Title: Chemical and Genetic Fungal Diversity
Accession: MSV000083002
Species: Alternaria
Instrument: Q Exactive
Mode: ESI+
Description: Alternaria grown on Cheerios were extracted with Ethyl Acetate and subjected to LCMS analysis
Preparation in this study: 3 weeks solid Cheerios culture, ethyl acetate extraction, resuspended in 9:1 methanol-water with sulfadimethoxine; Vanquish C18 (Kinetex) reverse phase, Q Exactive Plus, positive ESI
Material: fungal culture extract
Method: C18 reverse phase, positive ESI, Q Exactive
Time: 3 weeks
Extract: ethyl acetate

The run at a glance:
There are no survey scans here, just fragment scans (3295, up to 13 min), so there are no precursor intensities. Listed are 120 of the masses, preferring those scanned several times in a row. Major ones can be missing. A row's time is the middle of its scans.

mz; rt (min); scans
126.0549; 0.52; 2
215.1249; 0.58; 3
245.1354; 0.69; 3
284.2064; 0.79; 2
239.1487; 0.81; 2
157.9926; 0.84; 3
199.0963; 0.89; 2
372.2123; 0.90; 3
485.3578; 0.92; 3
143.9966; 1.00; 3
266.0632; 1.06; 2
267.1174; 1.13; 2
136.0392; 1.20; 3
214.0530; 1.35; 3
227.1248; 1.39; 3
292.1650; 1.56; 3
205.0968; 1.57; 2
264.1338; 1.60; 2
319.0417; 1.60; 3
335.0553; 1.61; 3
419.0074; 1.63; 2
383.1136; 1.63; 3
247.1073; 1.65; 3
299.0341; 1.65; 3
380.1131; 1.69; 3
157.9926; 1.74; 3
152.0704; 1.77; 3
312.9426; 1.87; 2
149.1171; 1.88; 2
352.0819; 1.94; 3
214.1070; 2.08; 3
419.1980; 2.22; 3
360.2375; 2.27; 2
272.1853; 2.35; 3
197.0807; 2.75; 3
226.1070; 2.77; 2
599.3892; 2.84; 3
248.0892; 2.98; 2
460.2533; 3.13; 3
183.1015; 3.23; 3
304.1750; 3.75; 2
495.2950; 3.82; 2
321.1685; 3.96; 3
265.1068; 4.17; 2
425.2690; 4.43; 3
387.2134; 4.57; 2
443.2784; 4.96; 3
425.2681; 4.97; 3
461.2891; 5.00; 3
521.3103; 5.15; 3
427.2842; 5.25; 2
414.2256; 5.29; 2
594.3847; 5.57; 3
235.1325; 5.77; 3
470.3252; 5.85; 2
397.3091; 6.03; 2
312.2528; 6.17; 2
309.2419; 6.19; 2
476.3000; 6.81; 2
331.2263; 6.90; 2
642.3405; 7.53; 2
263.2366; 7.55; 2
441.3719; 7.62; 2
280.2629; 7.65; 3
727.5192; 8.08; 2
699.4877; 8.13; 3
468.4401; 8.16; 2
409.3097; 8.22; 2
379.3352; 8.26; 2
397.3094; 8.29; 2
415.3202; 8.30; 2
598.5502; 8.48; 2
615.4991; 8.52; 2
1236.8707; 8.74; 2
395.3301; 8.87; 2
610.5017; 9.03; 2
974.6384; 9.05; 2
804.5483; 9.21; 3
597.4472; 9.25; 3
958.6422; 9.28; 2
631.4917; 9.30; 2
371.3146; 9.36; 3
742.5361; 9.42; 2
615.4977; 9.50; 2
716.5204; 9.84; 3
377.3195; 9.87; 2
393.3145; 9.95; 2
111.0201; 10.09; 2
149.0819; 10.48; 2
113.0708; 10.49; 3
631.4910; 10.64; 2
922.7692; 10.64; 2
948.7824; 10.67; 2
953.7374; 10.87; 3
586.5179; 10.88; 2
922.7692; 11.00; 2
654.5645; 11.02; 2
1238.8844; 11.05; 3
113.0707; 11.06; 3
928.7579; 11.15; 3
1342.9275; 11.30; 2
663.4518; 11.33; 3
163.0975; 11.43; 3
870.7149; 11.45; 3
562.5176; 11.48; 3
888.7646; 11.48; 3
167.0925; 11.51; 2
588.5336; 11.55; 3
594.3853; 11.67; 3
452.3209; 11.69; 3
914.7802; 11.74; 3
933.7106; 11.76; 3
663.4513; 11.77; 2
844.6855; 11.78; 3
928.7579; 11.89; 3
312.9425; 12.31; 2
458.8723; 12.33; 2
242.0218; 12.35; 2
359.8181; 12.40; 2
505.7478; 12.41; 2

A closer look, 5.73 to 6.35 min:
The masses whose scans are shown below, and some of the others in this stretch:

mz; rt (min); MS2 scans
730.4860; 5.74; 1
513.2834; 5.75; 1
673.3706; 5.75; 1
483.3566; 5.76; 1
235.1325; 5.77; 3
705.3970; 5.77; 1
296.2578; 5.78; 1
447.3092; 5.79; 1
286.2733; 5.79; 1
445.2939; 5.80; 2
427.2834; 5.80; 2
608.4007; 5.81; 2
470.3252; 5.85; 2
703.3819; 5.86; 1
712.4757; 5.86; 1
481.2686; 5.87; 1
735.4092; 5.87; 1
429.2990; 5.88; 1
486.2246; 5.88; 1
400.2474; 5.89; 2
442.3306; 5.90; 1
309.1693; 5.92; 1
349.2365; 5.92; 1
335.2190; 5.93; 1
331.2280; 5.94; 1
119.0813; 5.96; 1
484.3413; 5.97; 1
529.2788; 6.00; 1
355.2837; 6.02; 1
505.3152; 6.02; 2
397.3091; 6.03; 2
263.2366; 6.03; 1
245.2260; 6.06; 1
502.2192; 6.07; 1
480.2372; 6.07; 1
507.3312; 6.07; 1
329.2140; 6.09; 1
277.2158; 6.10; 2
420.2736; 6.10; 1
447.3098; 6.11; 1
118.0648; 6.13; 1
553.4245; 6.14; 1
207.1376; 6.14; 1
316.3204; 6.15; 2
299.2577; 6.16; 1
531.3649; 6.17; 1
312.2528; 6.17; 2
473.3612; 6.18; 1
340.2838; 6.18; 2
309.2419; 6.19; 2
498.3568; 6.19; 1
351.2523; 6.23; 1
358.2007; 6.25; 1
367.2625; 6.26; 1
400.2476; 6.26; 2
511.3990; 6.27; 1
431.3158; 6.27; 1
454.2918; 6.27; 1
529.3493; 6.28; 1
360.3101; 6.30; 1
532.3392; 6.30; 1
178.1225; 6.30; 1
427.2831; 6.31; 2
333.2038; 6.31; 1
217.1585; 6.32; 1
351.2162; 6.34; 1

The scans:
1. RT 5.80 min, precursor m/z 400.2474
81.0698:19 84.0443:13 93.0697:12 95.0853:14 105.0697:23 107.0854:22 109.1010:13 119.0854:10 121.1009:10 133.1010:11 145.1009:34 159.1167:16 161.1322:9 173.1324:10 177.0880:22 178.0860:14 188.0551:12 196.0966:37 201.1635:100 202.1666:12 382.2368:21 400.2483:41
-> [M+H]+ of C24H33NO4. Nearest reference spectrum Altersetin, CC=CC=CC1C=CC2CC(C)CCC2C1(C)C(O)=C1C(=O)C(C(C)O)N=C1O; the fit is partial, so an isomer is as likely. The isomer CC=CC=CC1C=CC2CC(C)CCC2C1(C)C(=O)c1c(O)[nH]c(C(C)O)c1O fits about as well.
Assigned peaks: 81.0698 C6H9+ | 84.0443 C4H6NO+ | 93.0697 C7H9+ | 95.0853 C7H11+ | 105.0697 C8H9+ | 107.0854 C8H11+ | 109.1010 C8H13+ | 119.0854 C9H11+ | 121.1009 C9H13+ | 133.1010 C10H13+ | 145.1009 C11H13+ | 159.1167 C12H15+ | 161.1322 C12H17+ | 173.1324 C13H17+ | 178.0860 C10H12NO2+ | 196.0966 C10H14NO3+ | 201.1635 C15H21+ | 382.2368 C24H32NO3+ (H2O lost) | 400.2483 precursor

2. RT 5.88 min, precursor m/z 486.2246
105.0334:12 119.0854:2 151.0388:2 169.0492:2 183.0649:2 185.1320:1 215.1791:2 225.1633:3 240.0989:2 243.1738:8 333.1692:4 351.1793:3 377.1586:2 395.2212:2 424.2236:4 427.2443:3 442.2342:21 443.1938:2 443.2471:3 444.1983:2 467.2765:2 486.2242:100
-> Likely formula C28H33NO5 ([M+Na]+, ion C28H33NNaO5+). (p = 0.98).
Assigned peaks: 105.0334 C7H5O+ | 119.0854 C9H11+ | 151.0388 C8H7O3+ | 169.0492 C8H9O4+ | 183.0649 C9H11O4+ | 185.1320 C14H17+ | 215.1791 C16H23+ | 225.1633 C17H21+ | 240.0989 C13H15NNaO2+ | 243.1738 C17H23O+ | 333.1692 C19H25O5+ | 351.1793 C20H26NNaO3+• | 395.2212 C25H31O4+ (C3H2NNaO lost) | 424.2236 C27H31NNaO2+ (CH2O3 lost) | 442.2342 C27H33NNaO3+ (CO2 lost) | 486.2242 precursor

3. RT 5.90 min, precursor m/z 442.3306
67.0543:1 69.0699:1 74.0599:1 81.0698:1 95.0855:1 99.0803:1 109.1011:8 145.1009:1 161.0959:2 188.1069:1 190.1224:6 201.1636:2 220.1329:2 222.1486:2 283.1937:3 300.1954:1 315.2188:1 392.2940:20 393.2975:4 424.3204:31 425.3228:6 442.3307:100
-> Likely formula C28H43NO3 ([M+H]+, ion C28H44NO3+). (p = 0.85).
Assigned peaks: 67.0543 C5H7+ | 109.1011 C8H13+ | 145.1009 C11H13+ | 161.0959 C11H13O+ | 190.1224 C12H16NO+ | 201.1636 C15H21+ | 220.1329 C13H18NO2+ | 222.1486 C13H20NO2+ | 392.2940 C27H38NO+ | 424.3204 C28H42NO2+ (H2O lost) | 442.3307 precursor

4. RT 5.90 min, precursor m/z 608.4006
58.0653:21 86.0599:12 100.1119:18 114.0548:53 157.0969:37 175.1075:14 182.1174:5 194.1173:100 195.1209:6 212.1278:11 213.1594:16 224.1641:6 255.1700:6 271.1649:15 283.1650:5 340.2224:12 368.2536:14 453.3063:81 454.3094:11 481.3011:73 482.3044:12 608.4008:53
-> Likely formula C31H53N5O7 ([M+H]+, ion C31H54N5O7+). (p = 1.00).
Possible structures for C31H53N5O7 [M+H]+ (probability): CCC(C)C1NC(=O)C2CCCN2C(=O)C(C(C)CC)OC(=O)CCNC(=O)C(C)N(C)C(=O)C(C(C)CC)N(C)C1=O (0.07) | CCC(C)C1N=C(O)C2CCCN2C(=O)C(CC(C)C)OC(=O)CCN=C(O)C(C)N(C)C(=O)C(C(C)CC)N(C)C1=O (0.06) | something else (0.87)
Assigned peaks: 58.0653 C3H8N+ | 86.0599 C4H8NO+ | 100.1119 C6H14N+ | 114.0548 C5H8NO2+ | 157.0969 C7H13N2O2+ | 175.1075 C7H15N2O3+ | 182.1174 C10H16NO2+ | 194.1173 C11H16NO2+ | 212.1278 C11H18NO3+ | 213.1594 C11H21N2O2+ | 224.1641 C13H22NO2+ | 255.1700 C13H23N2O3+ | 271.1649 C13H23N2O4+ | 283.1650 C14H23N2O4+ | 340.2224 C17H30N3O4+ | 368.2536 C19H34N3O4+ | 453.3063 C23H41N4O5+ | 481.3011 C24H41N4O6+ | 608.4008 precursor

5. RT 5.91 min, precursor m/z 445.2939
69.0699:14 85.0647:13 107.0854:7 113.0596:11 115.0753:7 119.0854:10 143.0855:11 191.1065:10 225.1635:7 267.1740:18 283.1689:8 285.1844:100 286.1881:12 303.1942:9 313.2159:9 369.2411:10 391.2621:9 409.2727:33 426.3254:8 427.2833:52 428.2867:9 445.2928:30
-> Ion formula C27H41O5+; adduct and structure open. (p = 1.00).
Assigned peaks: 69.0699 C5H9+ | 85.0647 C5H9O+ | 107.0854 C8H11+ | 113.0596 C6H9O2+ | 115.0753 C6H11O2+ | 119.0854 C9H11+ | 143.0855 C11H11+ | 191.1065 C12H15O2+ | 225.1635 C17H21+ | 267.1740 C19H23O+ | 283.1689 C19H23O2+ | 285.1844 C19H25O2+ | 303.1942 C19H27O3+ | 313.2159 C21H29O2+ | 369.2411 C24H33O3+ (C3H8O2 lost) | 391.2621 C27H35O2+ (3 H2O lost) | 409.2727 C27H37O3+ (2 H2O lost) | 427.2833 C27H39O4+ (H2O lost) | 445.2928 precursor

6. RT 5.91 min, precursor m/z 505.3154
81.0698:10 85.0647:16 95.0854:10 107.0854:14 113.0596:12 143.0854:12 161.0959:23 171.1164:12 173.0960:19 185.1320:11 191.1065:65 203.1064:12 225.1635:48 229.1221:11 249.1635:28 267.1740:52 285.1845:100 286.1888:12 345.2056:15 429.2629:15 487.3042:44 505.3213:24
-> Ion formula C29H45O7+; adduct and structure open. (p = 0.99).
Assigned peaks: 81.0698 C6H9+ | 85.0647 C5H9O+ | 95.0854 C7H11+ | 107.0854 C8H11+ | 113.0596 C6H9O2+ | 143.0854 C11H11+ | 161.0959 C11H13O+ | 171.1164 C13H15+ | 173.0960 C12H13O+ | 185.1320 C14H17+ | 191.1065 C12H15O2+ | 203.1064 C13H15O2+ | 225.1635 C17H21+ | 229.1221 C15H17O2+ | 249.1635 C19H21+ | 267.1740 C19H23O+ | 285.1845 C19H25O2+ | 345.2056 C21H29O4+ | 429.2629 C26H37O5+ (C3H8O2 lost) | 487.3042 C29H43O6+ (H2O lost) | 505.3213 precursor

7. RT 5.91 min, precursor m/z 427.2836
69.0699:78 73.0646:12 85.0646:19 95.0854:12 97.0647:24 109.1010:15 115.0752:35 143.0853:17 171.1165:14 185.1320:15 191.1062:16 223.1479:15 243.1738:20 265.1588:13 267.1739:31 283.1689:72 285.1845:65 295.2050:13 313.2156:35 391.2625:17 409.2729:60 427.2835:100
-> Ion formula C27H39O4+; adduct and structure open. (p = 0.99).
Assigned peaks: 69.0699 C5H9+ | 73.0646 C4H9O+ | 85.0646 C5H9O+ | 95.0854 C7H11+ | 97.0647 C6H9O+ | 109.1010 C8H13+ | 115.0752 C6H11O2+ | 143.0853 C11H11+ | 171.1165 C13H15+ | 185.1320 C14H17+ | 191.1062 C12H15O2+ | 223.1479 C17H19+ | 243.1738 C17H23O+ | 265.1588 C19H21O+ | 267.1739 C19H23O+ | 283.1689 C19H23O2+ | 285.1845 C19H25O2+ | 295.2050 C21H27O+ | 313.2156 C21H29O2+ | 391.2625 C27H35O2+ (2 H2O lost) | 409.2729 C27H37O3+ (H2O lost) | 427.2835 precursor

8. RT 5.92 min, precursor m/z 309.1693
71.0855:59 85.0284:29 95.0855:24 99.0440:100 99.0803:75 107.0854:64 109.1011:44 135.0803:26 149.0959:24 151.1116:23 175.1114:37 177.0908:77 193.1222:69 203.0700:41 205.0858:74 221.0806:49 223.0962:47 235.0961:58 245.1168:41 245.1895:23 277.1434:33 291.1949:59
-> Likely formula C17H24O5 ([M+H]+, ion C17H25O5+). (p = 0.84).
Assigned peaks: 71.0855 C5H11+ | 85.0284 C4H5O2+ | 95.0855 C7H11+ | 99.0440 C5H7O2+ | 99.0803 C6H11O+ | 107.0854 C8H11+ | 109.1011 C8H13+ | 135.0803 C9H11O+ | 149.0959 C10H13O+ | 151.1116 C10H15O+ | 175.1114 C12H15O+ | 177.0908 C11H13O2+ | 193.1222 C12H17O2+ | 205.0858 C12H13O3+ | 221.0806 C12H13O4+ (C5H12O lost) | 223.0962 C12H15O4+ (C5H10O lost) | 235.0961 C13H15O4+ (C4H10O lost) | 245.1168 C15H17O3+ | 277.1434 C16H21O4+ (CH4O lost)

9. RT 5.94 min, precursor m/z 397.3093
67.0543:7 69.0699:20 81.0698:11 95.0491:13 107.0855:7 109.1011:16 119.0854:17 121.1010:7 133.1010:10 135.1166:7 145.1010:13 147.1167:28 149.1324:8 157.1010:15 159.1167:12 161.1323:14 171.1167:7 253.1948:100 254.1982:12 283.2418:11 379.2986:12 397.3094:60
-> Ion formula C27H41O2+; adduct and structure open. (p = 1.00).
Assigned peaks: 67.0543 C5H7+ | 69.0699 C5H9+ | 81.0698 C6H9+ | 95.0491 C6H7O+ | 107.0855 C8H11+ | 109.1011 C8H13+ | 119.0854 C9H11+ | 121.1010 C9H13+ | 133.1010 C10H13+ | 135.1166 C10H15+ | 145.1010 C11H13+ | 147.1167 C11H15+ | 149.1324 C11H17+ | 157.1010 C12H13+ | 159.1167 C12H15+ | 161.1323 C12H17+ | 171.1167 C13H15+ | 253.1948 C19H25+ | 283.2418 C21H31+ | 379.2986 C27H39O+ (H2O lost) | 397.3094 precursor

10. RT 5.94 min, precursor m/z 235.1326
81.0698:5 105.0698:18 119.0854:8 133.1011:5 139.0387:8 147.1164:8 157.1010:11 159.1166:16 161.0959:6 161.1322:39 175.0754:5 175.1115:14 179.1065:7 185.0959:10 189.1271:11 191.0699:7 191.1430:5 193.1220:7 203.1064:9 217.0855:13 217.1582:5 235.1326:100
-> Ion formula C14H19O3+; adduct and structure open. (p = 1.00).
Assigned peaks: 81.0698 C6H9+ | 105.0698 C8H9+ | 119.0854 C9H11+ | 133.1011 C10H13+ | 139.0387 C7H7O3+ (C7H12 lost) | 147.1164 C11H15+ (C3H4O3 lost) | 157.1010 C12H13+ (C2H6O3 lost) | 159.1166 C12H15+ (C2H4O3 lost) | 161.0959 C11H13O+ (C3H6O2 lost) | 161.1322 C12H17+ (C2H2O3 lost) | 175.0754 C11H11O2+ (C3H8O lost) | 175.1115 C12H15O+ (C2H4O2 lost) | 179.1065 C11H15O2+ (C3H4O lost) | 185.0959 C13H13O+ | 189.1271 C13H17O+ (CH2O2 lost) | 191.0699 C11H11O3+ (C3H8 lost) | 191.1430 C13H19O+ (CO2 lost) | 193.1220 C12H17O2+ (C2H2O lost) | 203.1064 C13H15O2+ (CH4O lost) | 235.1326 precursor

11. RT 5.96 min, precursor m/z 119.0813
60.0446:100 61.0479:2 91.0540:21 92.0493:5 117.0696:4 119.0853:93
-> The ion at 60.0446 would be the monomer if this is a proton-bound dimer. Low-mass fragments fit 60.0446 C2H6NO+. Tentative formulas, best first: C4H11N2O2+ 0.19. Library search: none.

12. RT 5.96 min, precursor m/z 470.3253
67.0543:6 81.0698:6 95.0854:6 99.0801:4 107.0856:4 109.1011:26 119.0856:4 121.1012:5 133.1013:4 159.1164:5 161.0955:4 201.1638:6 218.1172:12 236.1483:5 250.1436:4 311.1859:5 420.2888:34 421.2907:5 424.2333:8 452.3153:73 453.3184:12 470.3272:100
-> Ion formula probably C29H44NO4+. (p = 0.84).
Assigned peaks: 67.0543 C5H7+ | 81.0698 C6H9+ | 95.0854 C7H11+ | 99.0801 C6H11O+ | 107.0856 C8H11+ | 109.1011 C8H13+ | 119.0856 C9H11+ | 121.1012 C9H13+ | 133.1013 C10H13+ | 159.1164 C12H15+ | 161.0955 C11H13O+ | 201.1638 C15H21+ | 218.1172 C13H16NO2+ | 250.1436 C14H20NO3+ | 420.2888 C28H38NO2+ | 452.3153 C29H42NO3+ (H2O lost) | 470.3272 precursor

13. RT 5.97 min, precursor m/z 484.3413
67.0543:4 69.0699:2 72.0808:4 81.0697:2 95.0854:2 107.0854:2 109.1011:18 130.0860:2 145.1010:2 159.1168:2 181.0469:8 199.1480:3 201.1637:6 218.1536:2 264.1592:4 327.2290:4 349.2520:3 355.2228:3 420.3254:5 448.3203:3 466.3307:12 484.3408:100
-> Ion formula C30H46NO4+; adduct and structure open. (p = 0.94).
Assigned peaks: 67.0543 C5H7+ | 69.0699 C5H9+ | 72.0808 C4H10N+ | 81.0697 C6H9+ | 95.0854 C7H11+ | 107.0854 C8H11+ | 109.1011 C8H13+ | 130.0860 C6H12NO2+ | 145.1010 C11H13+ | 159.1168 C12H15+ | 199.1480 C15H19+ | 201.1637 C15H21+ | 218.1536 C14H20NO+ | 264.1592 C15H22NO3+ | 349.2520 C25H33O+ | 420.3254 C29H42NO+ (CH2O2 + H2O lost) | 448.3203 C30H42NO2+ (2 H2O lost) | 466.3307 C30H44NO3+ (H2O lost) | 484.3408 precursor

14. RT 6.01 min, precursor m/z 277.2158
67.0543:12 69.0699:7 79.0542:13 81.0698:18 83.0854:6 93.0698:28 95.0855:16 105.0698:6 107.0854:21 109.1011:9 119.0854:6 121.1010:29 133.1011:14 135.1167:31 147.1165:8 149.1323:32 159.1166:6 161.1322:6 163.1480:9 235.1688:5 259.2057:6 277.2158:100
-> Ion formula C18H29O2+; adduct and structure open. (p = 1.00).
Assigned peaks: 67.0543 C5H7+ | 69.0699 C5H9+ | 79.0542 C6H7+ | 81.0698 C6H9+ | 83.0854 C6H11+ | 93.0698 C7H9+ | 95.0855 C7H11+ | 105.0698 C8H9+ | 107.0854 C8H11+ | 109.1011 C8H13+ | 119.0854 C9H11+ | 121.1010 C9H13+ | 133.1011 C10H13+ | 135.1167 C10H15+ | 147.1165 C11H15+ | 149.1323 C11H17+ | 159.1166 C12H15+ | 161.1322 C12H17+ | 163.1480 C12H19+ | 235.1688 C15H23O2+ (C3H6 lost) | 259.2057 C18H27O+ (H2O lost) | 277.2158 precursor

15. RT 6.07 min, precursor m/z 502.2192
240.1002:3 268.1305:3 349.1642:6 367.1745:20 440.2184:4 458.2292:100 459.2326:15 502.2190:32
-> Likely formula C28H33NO6 ([M+Na]+, ion C28H33NNaO6+). (p = 0.98). Likely class: Isoindoles and derivatives.
Possible structures for C28H33NO6 [M+Na]+ (probability): CC1C=COC(=O)OC23C(O)=NC(Cc4ccccc4)C2C(C)C2(C)OC2C3C=CCC(C)C1=O (0.09) | CC1=C(C)C2C(Cc3ccccc3)NC(=O)C23OC(=O)OC=CC(C)C(=O)C(C)CC=CC3C1O (in silico) (0.03) | something else (0.88)
Assigned peaks: 349.1642 C19H25O6+ | 367.1745 C20H26NNaO4+• | 458.2292 C27H33NNaO4+ (CO2 lost) | 502.2190 precursor

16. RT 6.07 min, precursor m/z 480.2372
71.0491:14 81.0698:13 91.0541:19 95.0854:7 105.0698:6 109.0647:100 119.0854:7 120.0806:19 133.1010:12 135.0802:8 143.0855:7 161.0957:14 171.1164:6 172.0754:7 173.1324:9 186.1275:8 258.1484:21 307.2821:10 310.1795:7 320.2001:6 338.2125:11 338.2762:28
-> Comes out with scan 15, and the two masses fit one molecule, C28H33NO6, as [M+Na]+ there and [M+H]+ here. The ion is then C28H34NO6+.
Possible structures (probability): CC1CC=CC2C3OC3(C)C(C)C3C(Cc4ccccc4)NC(=O)C23OC(=O)OCCC(C)(O)C1=O as [M+H-H2O]+ (0.10) | CC1C=COC(=O)OC23C(O)=NC(Cc4ccccc4)C2C(C)C2(C)OC2C3C=CCC(C)C1=O as [M+H]+ (0.07) | something else (0.83)
Assigned peaks: 71.0491 C4H7O+ | 81.0698 C6H9+ | 91.0541 C7H7+ | 95.0854 C7H11+ | 105.0698 C8H9+ | 109.0647 C7H9O+ | 119.0854 C9H11+ | 120.0806 C8H10N+ | 133.1010 C10H13+ | 135.0802 C9H11O+ | 143.0855 C11H11+ | 161.0957 C11H13O+ | 171.1164 C13H15+ | 172.0754 C11H10NO+ | 173.1324 C13H17+ | 186.1275 C13H16N+ | 258.1484 C16H20NO2+ | 310.1795 C20H24NO2+ | 320.2001 C22H26NO+

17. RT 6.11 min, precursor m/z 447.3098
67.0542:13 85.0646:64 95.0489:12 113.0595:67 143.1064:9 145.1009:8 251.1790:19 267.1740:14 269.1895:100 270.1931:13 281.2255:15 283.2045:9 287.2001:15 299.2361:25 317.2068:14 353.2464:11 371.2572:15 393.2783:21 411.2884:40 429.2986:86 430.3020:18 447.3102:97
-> Ion formula C27H43O5+; adduct and structure open. (p = 1.00).
Assigned peaks: 67.0542 C5H7+ | 85.0646 C5H9O+ | 95.0489 C6H7O+ | 113.0595 C6H9O2+ | 143.1064 C8H15O2+ | 145.1009 C11H13+ | 269.1895 C19H25O+ | 281.2255 C21H29+ | 283.2045 C20H27O+ | 287.2001 C19H27O2+ | 299.2361 C21H31O+ | 353.2464 C24H33O2+ | 371.2572 C24H35O3+ (C3H8O2 lost) | 393.2783 C27H37O2+ (3 H2O lost) | 411.2884 C27H39O3+ (2 H2O lost) | 429.2986 C27H41O4+ (H2O lost) | 447.3102 precursor

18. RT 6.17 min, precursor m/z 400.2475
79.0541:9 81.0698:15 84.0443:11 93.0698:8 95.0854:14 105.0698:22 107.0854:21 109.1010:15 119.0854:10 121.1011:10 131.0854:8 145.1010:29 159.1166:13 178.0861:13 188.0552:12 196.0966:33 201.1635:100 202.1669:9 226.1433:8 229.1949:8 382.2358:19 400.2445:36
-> Tentative: Altersetin (C24H33NO4, [M+H]+), CC=CC=CC1C=CC2CC(C)CCC2C1(C)C(O)=C1C(=O)C(C(C)O)N=C1O, or a close isomer. Alternative with the same formula: CC=CC=CC1C=CC2CC(C)CCC2C1(C)C(=O)c1c(O)[nH]c(C(C)O)c1O.
Assigned peaks: 79.0541 C6H7+ | 81.0698 C6H9+ | 84.0443 C4H6NO+ | 93.0698 C7H9+ | 95.0854 C7H11+ | 105.0698 C8H9+ | 107.0854 C8H11+ | 109.1010 C8H13+ | 119.0854 C9H11+ | 121.1011 C9H13+ | 131.0854 C10H11+ | 145.1010 C11H13+ | 159.1166 C12H15+ | 178.0861 C10H12NO2+ | 196.0966 C10H14NO3+ | 201.1635 C15H21+ | 382.2358 C24H32NO3+ (H2O lost) | 400.2445 precursor

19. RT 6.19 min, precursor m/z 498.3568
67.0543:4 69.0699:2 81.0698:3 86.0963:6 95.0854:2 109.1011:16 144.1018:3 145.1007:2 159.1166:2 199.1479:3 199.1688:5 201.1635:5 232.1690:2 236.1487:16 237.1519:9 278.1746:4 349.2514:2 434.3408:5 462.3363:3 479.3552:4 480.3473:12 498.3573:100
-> Ion formula C31H48NO4+; adduct and structure open. (p = 0.99).
Assigned peaks: 67.0543 C5H7+ | 69.0699 C5H9+ | 81.0698 C6H9+ | 86.0963 C5H12N+ | 95.0854 C7H11+ | 109.1011 C8H13+ | 144.1018 C7H14NO2+ | 145.1007 C11H13+ | 159.1166 C12H15+ | 199.1479 C15H19+ | 199.1688 C12H23O2+ | 201.1635 C15H21+ | 232.1690 C15H22NO+ | 278.1746 C16H24NO3+ | 349.2514 C25H33O+ | 434.3408 C30H44NO+ (CH2O2 + H2O lost) | 462.3363 C31H44NO2+ (2 H2O lost) | 480.3473 C31H46NO3+ (H2O lost) | 498.3573 precursor

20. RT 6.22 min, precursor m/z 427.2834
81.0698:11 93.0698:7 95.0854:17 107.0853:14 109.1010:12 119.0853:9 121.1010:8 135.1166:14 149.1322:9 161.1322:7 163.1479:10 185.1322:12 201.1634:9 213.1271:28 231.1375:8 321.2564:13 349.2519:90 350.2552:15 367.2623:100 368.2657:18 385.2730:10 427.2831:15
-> Ion formula C27H39O4+; adduct and structure open. (p = 0.99).
Assigned peaks: 81.0698 C6H9+ | 93.0698 C7H9+ | 95.0854 C7H11+ | 107.0853 C8H11+ | 109.1010 C8H13+ | 119.0853 C9H11+ | 121.1010 C9H13+ | 135.1166 C10H15+ | 149.1322 C11H17+ | 161.1322 C12H17+ | 163.1479 C12H19+ | 185.1322 C14H17+ | 201.1634 C15H21+ | 213.1271 C15H17O+ | 231.1375 C15H19O2+ | 321.2564 C24H33+ | 349.2519 C25H33O+ (C2H6O3 lost) | 367.2623 C25H35O2+ (C2H4O2 lost) | 385.2730 C25H37O3+ (C2H2O lost) | 427.2831 precursor

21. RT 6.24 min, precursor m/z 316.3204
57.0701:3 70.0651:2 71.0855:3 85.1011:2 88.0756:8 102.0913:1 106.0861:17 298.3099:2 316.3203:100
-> Ion formula C19H42NO2+; adduct and structure open. (p = 1.00).
Assigned peaks: 57.0701 C4H9+ | 71.0855 C5H11+ | 85.1011 C6H13+ | 298.3099 C19H40NO+ (H2O lost) | 316.3203 precursor

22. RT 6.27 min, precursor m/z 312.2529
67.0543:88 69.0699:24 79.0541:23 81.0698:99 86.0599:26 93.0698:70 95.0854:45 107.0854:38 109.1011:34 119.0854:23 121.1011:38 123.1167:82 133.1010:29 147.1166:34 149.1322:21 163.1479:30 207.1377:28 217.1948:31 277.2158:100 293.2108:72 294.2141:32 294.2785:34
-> Ion formula C18H34NO3+; adduct and structure open. (p = 0.98).
Assigned peaks: 67.0543 C5H7+ | 69.0699 C5H9+ | 79.0541 C6H7+ | 81.0698 C6H9+ | 93.0698 C7H9+ | 95.0854 C7H11+ | 107.0854 C8H11+ | 109.1011 C8H13+ | 119.0854 C9H11+ | 121.1011 C9H13+ | 123.1167 C9H15+ | 133.1010 C10H13+ | 147.1166 C11H15+ | 149.1322 C11H17+ | 163.1479 C12H19+ | 217.1948 C16H25+ | 277.2158 C18H29O2+ (H2O + NH3 lost)

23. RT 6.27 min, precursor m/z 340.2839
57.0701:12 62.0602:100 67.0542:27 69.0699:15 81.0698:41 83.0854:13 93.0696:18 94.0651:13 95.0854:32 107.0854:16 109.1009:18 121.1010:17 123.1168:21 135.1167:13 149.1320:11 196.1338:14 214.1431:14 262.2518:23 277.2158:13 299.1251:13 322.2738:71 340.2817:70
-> Level 3: related to NAE 18:2, with +O (+15.9949 Da). 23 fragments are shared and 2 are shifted. Likely C20H37NO3, observed as [M+H]+. The link is tentative.
Assigned peaks: 57.0701 C4H9+ | 62.0602 C2H8NO+ | 67.0542 C5H7+ | 69.0699 C5H9+ | 81.0698 C6H9+ | 83.0854 C6H11+ | 93.0696 C7H9+ | 95.0854 C7H11+ | 107.0854 C8H11+ | 109.1009 C8H13+ | 121.1010 C9H13+ | 123.1168 C9H15+ | 135.1167 C10H15+ | 149.1320 C11H17+ | 322.2738 C20H36NO2+ (H2O lost) | 340.2817 precursor

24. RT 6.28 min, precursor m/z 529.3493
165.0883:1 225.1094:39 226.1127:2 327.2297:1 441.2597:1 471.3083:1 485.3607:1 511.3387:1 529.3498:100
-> Likely formula C30H50O6 ([M+Na]+, ion C30H50NaO6+). (p = 0.98).
Assigned peaks: 225.1094 C10H18NaO4+ | 529.3498 precursor

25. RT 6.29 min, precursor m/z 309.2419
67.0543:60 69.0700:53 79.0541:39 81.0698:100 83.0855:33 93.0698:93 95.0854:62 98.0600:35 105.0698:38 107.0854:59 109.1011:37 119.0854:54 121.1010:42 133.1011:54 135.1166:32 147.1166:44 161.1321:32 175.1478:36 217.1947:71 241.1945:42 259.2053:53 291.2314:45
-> Ion formula C19H33O3+; adduct and structure open. (p = 1.00).
Assigned peaks: 67.0543 C5H7+ | 69.0700 C5H9+ | 79.0541 C6H7+ | 81.0698 C6H9+ | 83.0855 C6H11+ | 93.0698 C7H9+ | 95.0854 C7H11+ | 105.0698 C8H9+ | 107.0854 C8H11+ | 109.1011 C8H13+ | 119.0854 C9H11+ | 121.1010 C9H13+ | 133.1011 C10H13+ | 135.1166 C10H15+ | 147.1166 C11H15+ | 161.1321 C12H17+ | 175.1478 C13H19+ | 217.1947 C16H25+ (C3H8O3 lost) | 241.1945 C18H25+ | 259.2053 C18H27O+ | 291.2314 C19H31O2+ (H2O lost)

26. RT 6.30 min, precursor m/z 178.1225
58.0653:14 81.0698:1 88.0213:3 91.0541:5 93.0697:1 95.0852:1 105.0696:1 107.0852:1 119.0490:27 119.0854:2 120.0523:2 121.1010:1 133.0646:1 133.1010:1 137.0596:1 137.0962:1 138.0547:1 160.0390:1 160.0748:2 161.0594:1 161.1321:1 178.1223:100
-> Ion formula C11H16NO+; adduct and structure open. (p = 1.00).
Possible structures for C11H16NO [M]+ (probability): (3-formylphenyl)methyl-trimethylazanium, C[N+](C)(C)Cc1cccc(C=O)c1 (0.17) | (2-formylphenyl)methyl-trimethylazanium, C[N+](C)(C)Cc1ccccc1C=O (0.17) | trimethyl(phenacyl)azanium, C[N+](C)(C)CC(=O)c1ccccc1 (0.16) | (4-formylphenyl)methyl-trimethylazanium, C[N+](C)(C)Cc1ccc(C=O)cc1 (0.04) | something else (0.46)
Assigned peaks: 58.0653 C3H8N+ | 81.0698 C6H9+ (C5H7NO lost) | 91.0541 C7H7+ (C4H9NO lost) | 95.0852 C7H11+ (C4H5NO lost) | 119.0490 C8H7O+ (C3H9N lost) | 119.0854 C9H11+ (C2H5NO lost) | 133.1010 C10H13+ (CH3NO lost) | 178.1223 precursor

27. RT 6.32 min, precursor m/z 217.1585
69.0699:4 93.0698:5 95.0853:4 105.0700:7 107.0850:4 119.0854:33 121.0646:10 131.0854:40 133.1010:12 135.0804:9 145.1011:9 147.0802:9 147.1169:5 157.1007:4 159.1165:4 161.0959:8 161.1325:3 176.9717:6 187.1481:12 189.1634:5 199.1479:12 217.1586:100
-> [M+H-H2O]+ of C15H22O2; best candidate, uncertain: 9-phenyl nonanoic acid, O=C(O)CCCCCCCCc1ccccc1. (p = 0.62).
Possible structures for C15H22O2 [M+H-H2O]+ (probability): 9-phenyl nonanoic acid, O=C(O)CCCCCCCCc1ccccc1 (0.62) | something else (0.38)
Assigned peaks: 69.0699 C5H9+ | 93.0698 C7H9+ | 95.0853 C7H11+ | 105.0700 C8H9+ | 107.0850 C8H11+ | 119.0854 C9H11+ (C6H10O lost) | 121.0646 C8H9O+ (C7H12 lost) | 131.0854 C10H11+ (C5H10O lost) | 133.1010 C10H13+ (C5H8O lost) | 135.0804 C9H11O+ (C6H10 lost) | 145.1011 C11H13+ (C4H8O lost) | 147.0802 C10H11O+ (C5H10 lost) | 147.1169 C11H15+ (C4H6O lost) | 157.1007 C12H13+ (C3H8O lost) | 159.1165 C12H15+ (C3H6O lost) | 161.0959 C11H13O+ (C4H8 lost) | 161.1325 C12H17+ (C3H4O lost) | 187.1481 C14H19+ (CH2O lost) | 189.1634 C14H21+ (CO lost) | 199.1479 C15H19+ (H2O lost) | 217.1586 precursor

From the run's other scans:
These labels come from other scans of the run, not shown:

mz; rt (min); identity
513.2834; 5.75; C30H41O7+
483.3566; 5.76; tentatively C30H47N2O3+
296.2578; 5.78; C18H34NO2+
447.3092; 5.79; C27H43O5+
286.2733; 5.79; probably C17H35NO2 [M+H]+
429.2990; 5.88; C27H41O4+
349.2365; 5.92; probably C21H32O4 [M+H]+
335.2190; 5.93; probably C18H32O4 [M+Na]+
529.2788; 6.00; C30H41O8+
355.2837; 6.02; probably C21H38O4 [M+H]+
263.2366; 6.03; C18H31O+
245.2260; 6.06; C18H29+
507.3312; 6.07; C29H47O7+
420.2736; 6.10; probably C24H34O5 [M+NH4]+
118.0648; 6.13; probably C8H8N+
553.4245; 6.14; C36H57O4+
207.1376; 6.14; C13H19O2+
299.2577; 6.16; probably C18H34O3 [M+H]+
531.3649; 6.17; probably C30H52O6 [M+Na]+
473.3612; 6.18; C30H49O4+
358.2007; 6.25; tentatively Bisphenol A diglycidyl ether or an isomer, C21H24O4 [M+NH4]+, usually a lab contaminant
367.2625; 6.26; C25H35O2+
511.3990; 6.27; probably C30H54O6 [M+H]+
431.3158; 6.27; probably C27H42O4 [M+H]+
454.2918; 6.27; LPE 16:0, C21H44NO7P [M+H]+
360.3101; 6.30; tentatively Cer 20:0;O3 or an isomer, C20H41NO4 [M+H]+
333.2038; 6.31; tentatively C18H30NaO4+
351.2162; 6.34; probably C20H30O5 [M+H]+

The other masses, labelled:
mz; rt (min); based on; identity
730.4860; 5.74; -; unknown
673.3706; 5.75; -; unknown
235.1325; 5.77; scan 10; C14H19O3+
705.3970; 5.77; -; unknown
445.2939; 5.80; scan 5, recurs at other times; C27H41O5+ (perhaps background, or a peak's tail)
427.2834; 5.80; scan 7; C27H39O4+
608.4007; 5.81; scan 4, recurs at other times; probably C31H53N5O7 [M+H]+ (perhaps background, or a peak's tail)
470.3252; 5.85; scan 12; tentatively C29H44NO4+
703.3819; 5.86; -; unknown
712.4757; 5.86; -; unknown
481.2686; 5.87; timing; probably [M+NH4]+ of the molecule that gives 486.2246 (C28H33NO5)
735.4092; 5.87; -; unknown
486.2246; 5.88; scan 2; probably C28H33NO5 [M+Na]+
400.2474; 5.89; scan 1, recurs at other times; tentatively Altersetin or an isomer, C24H33NO4 [M+H]+ (perhaps background, or a peak's tail)
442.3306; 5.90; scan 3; probably C28H43NO3 [M+H]+
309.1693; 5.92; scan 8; probably C17H24O5 [M+H]+
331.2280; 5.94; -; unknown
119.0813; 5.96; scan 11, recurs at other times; unknown (perhaps background, or a peak's tail)
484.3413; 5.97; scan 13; C30H46NO4+
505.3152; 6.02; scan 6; C29H45O7+
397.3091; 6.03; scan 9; C27H41O2+
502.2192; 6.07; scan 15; probably C28H33NO6 [M+Na]+
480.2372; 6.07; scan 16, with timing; probably [M+H]+ of the molecule that gives 502.2192 (C28H33NO6)
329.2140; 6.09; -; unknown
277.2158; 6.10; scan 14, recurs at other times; C18H29O2+ (perhaps background, or a peak's tail)
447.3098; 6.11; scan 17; C27H43O5+
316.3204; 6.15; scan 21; C19H42NO2+
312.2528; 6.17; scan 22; C18H34NO3+
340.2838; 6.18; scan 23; probably C20H37NO3 [M+H]+
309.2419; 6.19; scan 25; C19H33O3+
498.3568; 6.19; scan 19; C31H48NO4+
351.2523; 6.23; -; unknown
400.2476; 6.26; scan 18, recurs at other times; tentatively Altersetin or an isomer, C24H33NO4 [M+H]+ (perhaps background, or a peak's tail)
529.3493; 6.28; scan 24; probably C30H50O6 [M+Na]+
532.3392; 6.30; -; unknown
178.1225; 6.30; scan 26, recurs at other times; C11H16NO+ (perhaps background, or a peak's tail)
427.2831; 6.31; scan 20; C27H39O4+
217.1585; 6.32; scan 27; tentatively 9-phenyl nonanoic acid, C15H22O2 [M+H-H2O]+, often an added standard

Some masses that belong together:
- At 5.88 min, 2 masses probably come from one molecule, C28H33NO5: 486.2246 [M+Na]+ and 481.2686 [M+NH4]+.
- At 6.07 min, 2 masses probably come from one molecule, C28H33NO6: 502.2192 [M+Na]+ and 480.2372 [M+H]+.